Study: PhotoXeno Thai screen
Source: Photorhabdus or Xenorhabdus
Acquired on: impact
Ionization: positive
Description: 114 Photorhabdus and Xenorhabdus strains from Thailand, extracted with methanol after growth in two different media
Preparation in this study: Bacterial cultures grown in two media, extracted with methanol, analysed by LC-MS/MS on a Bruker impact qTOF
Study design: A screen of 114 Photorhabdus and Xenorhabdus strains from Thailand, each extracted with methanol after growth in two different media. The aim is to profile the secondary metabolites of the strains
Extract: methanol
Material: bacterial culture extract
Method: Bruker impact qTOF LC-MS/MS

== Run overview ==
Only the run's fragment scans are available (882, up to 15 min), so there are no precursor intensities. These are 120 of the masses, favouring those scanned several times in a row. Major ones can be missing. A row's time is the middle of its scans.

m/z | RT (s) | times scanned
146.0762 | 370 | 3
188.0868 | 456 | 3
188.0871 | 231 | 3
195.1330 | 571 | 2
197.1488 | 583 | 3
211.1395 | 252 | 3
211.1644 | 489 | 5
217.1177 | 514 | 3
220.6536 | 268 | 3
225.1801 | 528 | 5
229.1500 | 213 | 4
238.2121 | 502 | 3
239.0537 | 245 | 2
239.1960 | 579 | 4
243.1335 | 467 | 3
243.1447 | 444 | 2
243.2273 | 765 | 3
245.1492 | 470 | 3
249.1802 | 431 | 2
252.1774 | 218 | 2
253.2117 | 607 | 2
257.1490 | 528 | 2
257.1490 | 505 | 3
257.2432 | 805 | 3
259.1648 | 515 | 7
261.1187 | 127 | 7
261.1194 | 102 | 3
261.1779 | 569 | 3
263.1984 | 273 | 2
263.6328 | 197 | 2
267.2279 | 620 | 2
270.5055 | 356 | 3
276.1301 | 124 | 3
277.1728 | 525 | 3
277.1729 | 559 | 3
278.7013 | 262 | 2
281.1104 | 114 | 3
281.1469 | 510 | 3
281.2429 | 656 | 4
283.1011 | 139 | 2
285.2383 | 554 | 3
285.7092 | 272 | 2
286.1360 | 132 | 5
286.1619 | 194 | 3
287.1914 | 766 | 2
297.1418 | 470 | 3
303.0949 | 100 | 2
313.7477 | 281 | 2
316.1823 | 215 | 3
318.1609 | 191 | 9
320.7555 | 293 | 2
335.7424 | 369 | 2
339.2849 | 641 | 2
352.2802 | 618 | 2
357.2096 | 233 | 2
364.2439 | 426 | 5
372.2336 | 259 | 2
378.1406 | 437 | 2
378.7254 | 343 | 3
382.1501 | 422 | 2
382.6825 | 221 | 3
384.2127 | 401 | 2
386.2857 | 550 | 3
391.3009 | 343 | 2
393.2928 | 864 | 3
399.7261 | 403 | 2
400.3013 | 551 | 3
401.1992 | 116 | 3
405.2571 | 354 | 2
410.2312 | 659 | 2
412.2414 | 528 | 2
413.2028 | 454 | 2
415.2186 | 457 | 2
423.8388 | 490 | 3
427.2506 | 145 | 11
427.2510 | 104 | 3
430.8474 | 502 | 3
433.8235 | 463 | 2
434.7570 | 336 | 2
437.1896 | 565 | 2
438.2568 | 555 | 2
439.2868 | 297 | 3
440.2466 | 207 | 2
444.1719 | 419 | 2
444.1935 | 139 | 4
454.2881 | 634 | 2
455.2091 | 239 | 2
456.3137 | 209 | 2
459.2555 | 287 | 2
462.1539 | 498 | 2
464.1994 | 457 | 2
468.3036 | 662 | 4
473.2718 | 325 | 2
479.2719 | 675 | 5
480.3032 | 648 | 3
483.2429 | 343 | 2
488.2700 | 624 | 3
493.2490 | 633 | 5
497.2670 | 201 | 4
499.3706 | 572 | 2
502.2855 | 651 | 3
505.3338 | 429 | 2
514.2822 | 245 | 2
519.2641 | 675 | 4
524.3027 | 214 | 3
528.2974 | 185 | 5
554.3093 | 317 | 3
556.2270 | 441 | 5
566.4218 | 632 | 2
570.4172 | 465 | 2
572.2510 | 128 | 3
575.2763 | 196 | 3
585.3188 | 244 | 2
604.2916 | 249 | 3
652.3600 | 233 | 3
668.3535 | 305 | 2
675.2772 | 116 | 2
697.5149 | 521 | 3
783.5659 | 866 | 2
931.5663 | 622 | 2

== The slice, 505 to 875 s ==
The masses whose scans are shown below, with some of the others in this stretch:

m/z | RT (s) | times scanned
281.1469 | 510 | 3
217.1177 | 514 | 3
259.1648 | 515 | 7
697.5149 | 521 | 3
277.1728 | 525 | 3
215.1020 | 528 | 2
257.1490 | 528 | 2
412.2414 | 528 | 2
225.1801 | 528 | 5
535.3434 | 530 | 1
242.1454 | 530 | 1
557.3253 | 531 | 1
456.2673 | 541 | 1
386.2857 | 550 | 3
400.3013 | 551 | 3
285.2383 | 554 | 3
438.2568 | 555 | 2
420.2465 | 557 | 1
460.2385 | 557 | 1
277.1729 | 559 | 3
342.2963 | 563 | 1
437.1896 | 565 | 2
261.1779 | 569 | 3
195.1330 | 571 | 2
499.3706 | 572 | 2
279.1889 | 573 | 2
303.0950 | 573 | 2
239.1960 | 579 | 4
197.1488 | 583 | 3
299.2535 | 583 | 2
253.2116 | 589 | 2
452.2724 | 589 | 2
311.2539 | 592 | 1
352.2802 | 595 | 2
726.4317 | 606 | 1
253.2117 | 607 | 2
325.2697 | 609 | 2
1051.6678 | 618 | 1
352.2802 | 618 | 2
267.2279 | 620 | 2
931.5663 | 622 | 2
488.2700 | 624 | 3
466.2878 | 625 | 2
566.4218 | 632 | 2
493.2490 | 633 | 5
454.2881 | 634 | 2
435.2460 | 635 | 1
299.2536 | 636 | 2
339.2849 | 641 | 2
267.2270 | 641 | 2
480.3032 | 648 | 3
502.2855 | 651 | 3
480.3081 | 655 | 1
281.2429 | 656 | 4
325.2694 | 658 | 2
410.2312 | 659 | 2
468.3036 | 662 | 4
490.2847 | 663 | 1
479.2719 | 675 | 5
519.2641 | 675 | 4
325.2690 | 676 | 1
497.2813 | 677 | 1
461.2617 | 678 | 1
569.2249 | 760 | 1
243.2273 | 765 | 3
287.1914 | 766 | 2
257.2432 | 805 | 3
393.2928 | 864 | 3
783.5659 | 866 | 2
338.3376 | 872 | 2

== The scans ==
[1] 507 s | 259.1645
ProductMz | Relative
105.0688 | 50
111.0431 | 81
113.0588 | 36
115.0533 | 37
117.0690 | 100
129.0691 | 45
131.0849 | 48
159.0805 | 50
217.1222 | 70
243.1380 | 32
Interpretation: Ion formula probably C17H23O2+. The call may need more than this one scan.
Fragment ions: 243.1380 C16H19O2+ (loss of CH4) | 217.1222 C14H17O2+ (loss of C3H6) | 159.0805 C11H11O+ | 131.0849 C10H11+ | 129.0691 C10H9+ | 117.0690 C9H9+ | 115.0533 C9H7+ | 113.0588 C6H9O2+ | 111.0431 C6H7O2+ | 105.0688 C8H9+

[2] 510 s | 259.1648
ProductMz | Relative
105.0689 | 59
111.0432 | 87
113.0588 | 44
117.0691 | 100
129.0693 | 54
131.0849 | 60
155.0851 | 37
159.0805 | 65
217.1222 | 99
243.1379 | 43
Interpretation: Ion formula probably C17H23O2+. The call may need more than this one scan.
Fragment ions: 243.1379 C16H19O2+ (loss of CH4) | 217.1222 C14H17O2+ (loss of C3H6) | 159.0805 C11H11O+ | 155.0851 C12H11+ | 131.0849 C10H11+ | 129.0693 C10H9+ | 117.0691 C9H9+ | 113.0588 C6H9O2+ | 111.0432 C6H7O2+ | 105.0689 C8H9+

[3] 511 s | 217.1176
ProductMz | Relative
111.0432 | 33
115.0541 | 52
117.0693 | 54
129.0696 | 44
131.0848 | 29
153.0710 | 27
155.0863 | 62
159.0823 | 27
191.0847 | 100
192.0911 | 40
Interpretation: No confident formula. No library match.

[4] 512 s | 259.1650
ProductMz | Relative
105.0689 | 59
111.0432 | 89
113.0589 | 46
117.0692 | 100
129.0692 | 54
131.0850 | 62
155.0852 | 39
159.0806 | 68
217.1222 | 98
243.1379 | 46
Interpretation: Ion formula probably C17H23O2+. The call may need more than this one scan.
Fragment ions: 243.1379 C16H19O2+ (loss of CH4) | 217.1222 C14H17O2+ (loss of C3H6) | 159.0806 C11H11O+ | 155.0852 C12H11+ | 131.0850 C10H11+ | 129.0692 C10H9+ | 117.0692 C9H9+ | 113.0589 C6H9O2+ | 111.0432 C6H7O2+ | 105.0689 C8H9+

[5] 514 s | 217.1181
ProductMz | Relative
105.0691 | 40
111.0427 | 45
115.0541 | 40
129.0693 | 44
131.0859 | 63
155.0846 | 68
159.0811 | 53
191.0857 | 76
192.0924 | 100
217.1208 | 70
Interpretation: Ion formula probably C14H17O2+. A better scan would help confirm this.

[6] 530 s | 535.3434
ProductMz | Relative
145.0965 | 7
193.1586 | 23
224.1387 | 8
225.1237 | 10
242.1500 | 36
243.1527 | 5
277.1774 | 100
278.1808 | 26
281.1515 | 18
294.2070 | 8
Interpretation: Ion formula probably C28H47N4O6+. Class: Carboxylic acids and derivatives.
Possible structures for C28H46N4O6 [M+H]+ (probability): Cepafungin I, CC(C)CCCCCC=CC=CC(=O)NC(C(=O)NC1CC(O)CCNC(=O)C=CC(C)NC1=O)C(C)O: 0.38 | CC(C)CCCCCC=CC=CC(=O)NC(C(=O)NC1C(=O)NC(C)C=CC(=O)NCCCC1O)C(C)O: 0.05 | other: 0.57
Fragment ions: 281.1515 C19H21O2+ | 224.1387 C11H18N3O2+ | 193.1586 C13H21O+ | 145.0965 C6H13N2O2+

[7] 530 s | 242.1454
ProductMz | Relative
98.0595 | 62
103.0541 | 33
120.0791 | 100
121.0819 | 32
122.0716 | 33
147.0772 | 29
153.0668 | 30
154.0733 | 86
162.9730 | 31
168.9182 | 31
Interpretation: No confident formula. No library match.

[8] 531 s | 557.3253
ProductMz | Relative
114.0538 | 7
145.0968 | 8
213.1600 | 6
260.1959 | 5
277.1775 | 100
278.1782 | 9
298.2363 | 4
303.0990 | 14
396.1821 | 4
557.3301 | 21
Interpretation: Likely formula C28H46N4O6 ([M+Na]+, ion C28H46N4NaO6+). Another ion of the same compound would help confirm this.

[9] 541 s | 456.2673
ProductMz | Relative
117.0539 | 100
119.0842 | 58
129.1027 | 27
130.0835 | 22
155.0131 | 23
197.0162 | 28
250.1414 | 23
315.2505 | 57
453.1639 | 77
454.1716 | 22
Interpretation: Tentatively the lipid LPE 15:0;O (C20H42NO8P, [M+H]+). A better scan would help confirm this.
Fragment ions: 315.2505 C18H35O4+ | 250.1414 C14H20NO3+ | 119.0842 C9H11+ | 117.0539 C5H9O3+

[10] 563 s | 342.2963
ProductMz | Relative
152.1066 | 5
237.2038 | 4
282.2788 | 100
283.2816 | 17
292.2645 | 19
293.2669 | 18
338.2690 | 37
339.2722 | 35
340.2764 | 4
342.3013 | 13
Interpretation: Ion formula probably C20H40NO3+.
Fragment ions: 342.3013 C20H40NO3+ (precursor) | 292.2645 C19H34NO+ | 282.2788 C18H36NO+ (loss of C2H4O2) | 152.1066 C9H14NO+

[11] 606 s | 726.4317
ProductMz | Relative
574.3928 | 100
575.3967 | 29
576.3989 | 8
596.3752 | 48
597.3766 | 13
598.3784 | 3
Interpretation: Candidate ion formulas, none certain: C38H65NO10P+, score 0.36; C45H60NO7+, score 0.10; C36H65NNaO12+, score 0.08. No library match.

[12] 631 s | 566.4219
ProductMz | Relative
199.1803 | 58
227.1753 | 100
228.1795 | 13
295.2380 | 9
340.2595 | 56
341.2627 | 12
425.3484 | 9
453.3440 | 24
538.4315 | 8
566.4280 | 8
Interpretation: Likely formula C30H55N5O5 ([M+H]+, ion C30H56N5O5+). Class: Carboxylic acids and derivatives.
Possible structures for C30H55N5O5 [M+H]+ (probability): CC(C)CC1NC(=O)C(CC(C)C)NC(=O)C(CC(C)C)NC(=O)C(CC(C)C)NC(=O)C(CC(C)C)NC1=O: 0.19 | Viscumamide, CCC(C)C1NC(=O)C(CC(C)C)NC(=O)C(C(C)CC)NC(=O)C(CC(C)C)NC(=O)C(CC(C)C)NC1=O: 0.13 | Clavatustide C, CCC(C)C1NC(=O)C(CC(C)C)NC(=O)C(CC(C)C)NC(=O)C(CC(C)C)NC(=O)C(C(C)CC)NC1=O: 0.07 | Cyclo-(L-Ile-Leu-Leu-Leu-Leu), CCC(C)C1NC(=O)C(CC(C)C)NC(=O)C(CC(C)C)NC(=O)C(CC(C)C)NC(=O)C(CC(C)C)NC1=O: 0.07 | other: 0.54
Fragment ions: 566.4280 C30H56N5O5+ (precursor) | 538.4315 C29H56N5O4+ (loss of CO) | 340.2595 C18H34N3O3+ | 227.1753 C12H23N2O2+ | 199.1803 C11H23N2O+

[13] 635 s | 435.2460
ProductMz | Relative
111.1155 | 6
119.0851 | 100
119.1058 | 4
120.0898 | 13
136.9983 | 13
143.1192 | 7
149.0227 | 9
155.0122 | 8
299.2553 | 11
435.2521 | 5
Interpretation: Ion formula probably C21H40O7P+. Another ion of the same compound would help confirm this.
Fragment ions: 435.2521 C21H40O7P+ (precursor) | 299.2553 C18H35O3+ | 149.0227 C8H5O3+ | 136.9983 C3H6O4P+ | 119.1058 C6H15O2+ | 119.0851 C9H11+ | 111.1155 C8H15+

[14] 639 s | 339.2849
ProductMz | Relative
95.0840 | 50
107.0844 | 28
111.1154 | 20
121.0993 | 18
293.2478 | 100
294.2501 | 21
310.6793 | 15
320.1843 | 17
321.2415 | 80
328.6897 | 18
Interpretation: Ion formula probably C21H39O3+.
Fragment ions: 293.2478 C19H33O2+ (loss of C2H6O) | 121.0993 C9H13+ | 111.1154 C8H15+ | 107.0844 C8H11+ | 95.0840 C7H11+

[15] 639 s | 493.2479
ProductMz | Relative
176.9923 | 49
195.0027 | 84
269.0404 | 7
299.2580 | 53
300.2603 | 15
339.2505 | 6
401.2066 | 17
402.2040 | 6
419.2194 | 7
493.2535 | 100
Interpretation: Likely the lipid LPG 15:0 (C21H43O9P, [M+Na]+).
Fragment ions: 493.2535 C21H43NaO9P+ (precursor) | 299.2580 C18H35O3+

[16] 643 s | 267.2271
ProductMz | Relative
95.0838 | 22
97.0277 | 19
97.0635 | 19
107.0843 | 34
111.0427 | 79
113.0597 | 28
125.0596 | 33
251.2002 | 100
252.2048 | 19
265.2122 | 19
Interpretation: Ion formula probably C17H31O2+. A better scan would help confirm this.
Fragment ions: 251.2002 C16H27O2+ (loss of CH4) | 125.0596 C7H9O2+ | 113.0597 C6H9O2+ | 111.0427 C6H7O2+ | 107.0843 C8H11+ | 97.0635 C6H9O+ | 97.0277 C5H5O2+ | 95.0838 C7H11+

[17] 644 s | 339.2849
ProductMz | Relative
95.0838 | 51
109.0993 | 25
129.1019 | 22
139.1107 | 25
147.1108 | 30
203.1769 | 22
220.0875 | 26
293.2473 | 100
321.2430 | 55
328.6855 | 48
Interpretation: No confident formula. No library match.

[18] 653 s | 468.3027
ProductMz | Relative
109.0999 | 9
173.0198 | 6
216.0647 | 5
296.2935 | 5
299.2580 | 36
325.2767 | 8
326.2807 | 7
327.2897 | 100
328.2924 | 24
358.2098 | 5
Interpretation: lysophosphatidylethanolamine; LPE 17:0; C22H46NO7P; [M+H]+. The spectrum gives chain length, not branching or attachment site.
Fragment ions: 327.2897 C20H39O3+ | 299.2580 C18H35O3+ | 296.2935 C19H38NO+ | 173.0198 C3H10O6P+ | 109.0999 C8H13+

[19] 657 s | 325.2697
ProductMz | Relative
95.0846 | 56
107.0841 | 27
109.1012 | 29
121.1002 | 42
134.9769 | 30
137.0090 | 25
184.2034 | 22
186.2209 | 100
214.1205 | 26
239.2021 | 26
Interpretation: By mass alone: 109.1012 C8H13+. No confident formula. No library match.

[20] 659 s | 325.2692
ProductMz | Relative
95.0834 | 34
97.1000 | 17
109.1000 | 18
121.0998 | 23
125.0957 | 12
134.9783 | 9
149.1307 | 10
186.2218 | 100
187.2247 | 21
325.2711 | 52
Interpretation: By mass alone: 97.1000 C7H13+. No confident formula. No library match.

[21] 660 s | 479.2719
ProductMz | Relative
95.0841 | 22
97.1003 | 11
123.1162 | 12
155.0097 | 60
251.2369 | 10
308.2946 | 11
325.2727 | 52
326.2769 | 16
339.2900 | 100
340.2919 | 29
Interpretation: Likely formula C23H43O8P ([M+H]+, ion C23H44O8P+). Class: Glycerophospholipids.
Fragment ions: 339.2900 C21H39O3+ | 325.2727 C20H37O3+ | 251.2369 C17H31O+ | 155.0097 C3H8O5P+ | 123.1162 C9H15+ | 97.1003 C7H13+ | 95.0841 C7H11+

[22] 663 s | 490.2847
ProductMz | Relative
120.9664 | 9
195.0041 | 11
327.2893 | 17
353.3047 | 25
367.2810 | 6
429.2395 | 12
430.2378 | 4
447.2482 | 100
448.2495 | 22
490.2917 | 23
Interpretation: Elutes with scan 18, and the two masses fit one molecule, C22H46NO7P, as [M+H]+ there and [M+Na]+ here. Tentatively the lipid LPE 17:0 (C22H46NO7P, [M+Na]+).
Fragment ions: 490.2917 C22H46NNaO7P+ (precursor) | 447.2482 C20H41NaO7P+ (loss of C2H5N) | 429.2395 C20H39NaO6P+ (loss of C2H7NO) | 367.2810 C20H40NaO4+ | 353.3047 C20H42NaO3+ | 327.2893 C20H39O3+ | 120.9664 C2H2O4P+

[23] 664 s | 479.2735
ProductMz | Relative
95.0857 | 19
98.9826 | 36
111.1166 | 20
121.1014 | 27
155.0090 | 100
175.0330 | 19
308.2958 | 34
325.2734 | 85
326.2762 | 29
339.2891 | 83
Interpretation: Ion formula probably C23H44O8P+. Class: Glycerophospholipids.
Fragment ions: 339.2891 C21H39O3+ | 325.2734 C20H37O3+ | 155.0090 C3H8O5P+ | 121.1014 C9H13+ | 111.1166 C8H15+ | 98.9826 H4O4P+ | 95.0857 C7H11+

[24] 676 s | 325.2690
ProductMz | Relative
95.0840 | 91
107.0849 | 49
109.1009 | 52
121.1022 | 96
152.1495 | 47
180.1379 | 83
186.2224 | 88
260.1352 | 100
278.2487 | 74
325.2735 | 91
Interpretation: By mass alone: 121.1022 C9H13+. No confident formula. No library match.

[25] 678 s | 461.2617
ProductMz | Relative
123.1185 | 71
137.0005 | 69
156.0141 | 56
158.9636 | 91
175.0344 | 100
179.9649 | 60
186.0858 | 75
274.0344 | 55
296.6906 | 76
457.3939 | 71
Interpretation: Ion formula probably C23H42O7P+. Another ion of the same compound would help confirm this. Much of the strong signal is not assigned to this ion.

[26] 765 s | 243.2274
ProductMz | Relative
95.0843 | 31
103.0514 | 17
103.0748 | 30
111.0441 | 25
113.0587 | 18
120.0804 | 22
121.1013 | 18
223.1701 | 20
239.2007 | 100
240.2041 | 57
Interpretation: No confident formula. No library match.

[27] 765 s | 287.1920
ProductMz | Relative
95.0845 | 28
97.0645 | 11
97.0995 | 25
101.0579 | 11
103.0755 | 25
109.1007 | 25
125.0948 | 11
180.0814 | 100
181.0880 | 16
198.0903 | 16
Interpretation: By mass alone: 97.0995 C7H13+. No confident formula. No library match.

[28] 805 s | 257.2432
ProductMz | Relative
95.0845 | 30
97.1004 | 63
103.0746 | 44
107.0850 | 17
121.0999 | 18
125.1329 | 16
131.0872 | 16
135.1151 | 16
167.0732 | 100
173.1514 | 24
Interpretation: No confident formula. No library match.

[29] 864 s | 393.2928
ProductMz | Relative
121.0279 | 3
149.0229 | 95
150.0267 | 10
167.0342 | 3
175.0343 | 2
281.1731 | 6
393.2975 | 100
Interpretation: Likely formula C22H42O4 ([M+Na]+, ion C22H42NaO4+).

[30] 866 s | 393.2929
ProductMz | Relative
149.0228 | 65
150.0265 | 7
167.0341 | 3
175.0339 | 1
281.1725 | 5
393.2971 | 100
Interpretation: Likely formula C22H42O4 ([M+Na]+, ion C22H42NaO4+).

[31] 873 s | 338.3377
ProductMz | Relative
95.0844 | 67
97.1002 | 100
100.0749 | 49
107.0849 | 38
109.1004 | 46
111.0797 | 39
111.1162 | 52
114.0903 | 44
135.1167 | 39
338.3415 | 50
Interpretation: Tentatively the lipid FA 22:1 amide (C22H43NO, [M+H]+).
Fragment ions: 338.3415 C22H44NO+ (precursor) | 135.1167 C10H15+ | 114.0903 C6H12NO+ | 111.1162 C8H15+ | 111.0797 C7H11O+ | 109.1004 C8H13+ | 107.0849 C8H11+ | 100.0749 C5H10NO+ | 97.1002 C7H13+ | 95.0844 C7H11+

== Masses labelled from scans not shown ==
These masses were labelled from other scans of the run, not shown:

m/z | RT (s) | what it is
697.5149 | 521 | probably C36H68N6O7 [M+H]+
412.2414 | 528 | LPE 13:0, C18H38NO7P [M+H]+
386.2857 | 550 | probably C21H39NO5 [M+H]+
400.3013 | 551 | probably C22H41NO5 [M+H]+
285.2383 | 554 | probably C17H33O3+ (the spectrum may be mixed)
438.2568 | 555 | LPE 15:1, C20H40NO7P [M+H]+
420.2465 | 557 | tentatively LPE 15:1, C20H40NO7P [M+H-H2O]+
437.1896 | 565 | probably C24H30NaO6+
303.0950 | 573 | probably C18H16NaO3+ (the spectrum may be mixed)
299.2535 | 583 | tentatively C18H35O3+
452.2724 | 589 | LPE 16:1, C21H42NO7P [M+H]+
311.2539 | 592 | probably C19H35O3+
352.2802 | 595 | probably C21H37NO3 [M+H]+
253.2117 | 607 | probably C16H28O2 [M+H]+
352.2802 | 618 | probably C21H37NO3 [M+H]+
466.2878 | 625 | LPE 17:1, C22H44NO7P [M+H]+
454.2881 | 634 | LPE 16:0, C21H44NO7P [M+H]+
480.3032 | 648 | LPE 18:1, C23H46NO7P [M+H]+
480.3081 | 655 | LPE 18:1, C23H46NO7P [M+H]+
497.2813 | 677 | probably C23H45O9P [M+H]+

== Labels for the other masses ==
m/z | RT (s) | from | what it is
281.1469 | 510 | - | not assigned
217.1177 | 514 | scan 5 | tentatively C14H17O2+
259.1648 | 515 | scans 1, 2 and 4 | tentatively C17H23O2+
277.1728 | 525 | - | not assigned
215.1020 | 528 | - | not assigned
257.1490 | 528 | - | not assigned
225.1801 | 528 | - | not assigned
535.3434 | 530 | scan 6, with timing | probably [M+H]+ of the molecule that gives 557.3253 (C28H46N4O6)
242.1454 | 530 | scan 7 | not assigned
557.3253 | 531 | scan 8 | probably C28H46N4O6 [M+Na]+
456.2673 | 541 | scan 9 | tentatively LPE 15:0;O, C20H42NO8P [M+H]+
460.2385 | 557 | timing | probably [M+Na]+ of the molecule that gives 438.2568 (LPE 15:1)
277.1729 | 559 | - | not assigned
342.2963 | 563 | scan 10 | tentatively C20H40NO3+
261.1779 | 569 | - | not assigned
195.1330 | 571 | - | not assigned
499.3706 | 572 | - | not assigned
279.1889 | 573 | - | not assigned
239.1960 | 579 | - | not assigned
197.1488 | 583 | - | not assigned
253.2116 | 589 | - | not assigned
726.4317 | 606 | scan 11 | not assigned
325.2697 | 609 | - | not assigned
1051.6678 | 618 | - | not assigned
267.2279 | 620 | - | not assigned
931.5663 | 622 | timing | probably [2M+H]+ of the molecule that gives 466.2878 (LPE 17:1)
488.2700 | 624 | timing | probably [M+Na]+ of the molecule that gives 466.2878 (LPE 17:1)
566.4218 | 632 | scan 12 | probably C30H55N5O5 [M+H]+
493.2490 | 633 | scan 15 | likely LPG 15:0, C21H43O9P [M+Na]+
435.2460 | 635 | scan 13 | tentatively C21H40O7P+
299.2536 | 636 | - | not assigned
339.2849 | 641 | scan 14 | tentatively C21H39O3+
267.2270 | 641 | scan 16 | tentatively C17H31O2+
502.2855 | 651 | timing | probably [M+Na]+ of the molecule that gives 480.3032 (LPE 18:1)
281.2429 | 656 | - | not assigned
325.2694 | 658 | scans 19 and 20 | not assigned
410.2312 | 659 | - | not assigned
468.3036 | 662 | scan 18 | LPE 17:0, C22H46NO7P [M+H]+
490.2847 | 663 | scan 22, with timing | probably [M+Na]+ of the molecule that gives 468.3036 (LPE 17:0)
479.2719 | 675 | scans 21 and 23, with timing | probably [M+H-H2O]+ of the molecule that gives 497.2813 (C23H45O9P)
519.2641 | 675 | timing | probably [M+Na]+ of the molecule that gives 497.2813 (C23H45O9P)
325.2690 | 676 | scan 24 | not assigned
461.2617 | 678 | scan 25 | tentatively C23H42O7P+ (the spectrum may be mixed)
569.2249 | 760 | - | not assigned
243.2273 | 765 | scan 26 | not assigned
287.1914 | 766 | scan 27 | not assigned
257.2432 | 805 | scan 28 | not assigned
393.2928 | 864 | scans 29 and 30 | probably C22H42O4 [M+Na]+
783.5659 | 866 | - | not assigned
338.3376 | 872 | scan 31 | tentatively FA 22:1 amide, C22H43NO [M+H]+, usually a lab contaminant

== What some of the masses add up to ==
- At 531 s, 2 masses probably come from one molecule, C28H46N4O6: 557.3253 [M+Na]+ and 535.3434 [M+H]+.
- At 555 s, 2 masses probably come from one molecule, LPE 15:1 (C20H40NO7P): 438.2568 [M+H]+ and 460.2385 [M+Na]+.
- At 625 s, 3 masses probably come from one molecule, LPE 17:1 (C22H44NO7P): 466.2878 [M+H]+, 488.2700 [M+Na]+ and 931.5663 [2M+H]+.
- At 648 s, 2 masses probably come from one molecule, LPE 18:1 (C23H46NO7P): 480.3032 [M+H]+ and 502.2855 [M+Na]+.
- At 662 s, 2 masses probably come from one molecule, LPE 17:0 (C22H46NO7P): 468.3036 [M+H]+ and 490.2847 [M+Na]+.
- At 677 s, 3 masses probably come from one molecule, C23H45O9P: 497.2813 [M+H]+, 519.2641 [M+Na]+ and 479.2719 [M+H-H2O]+.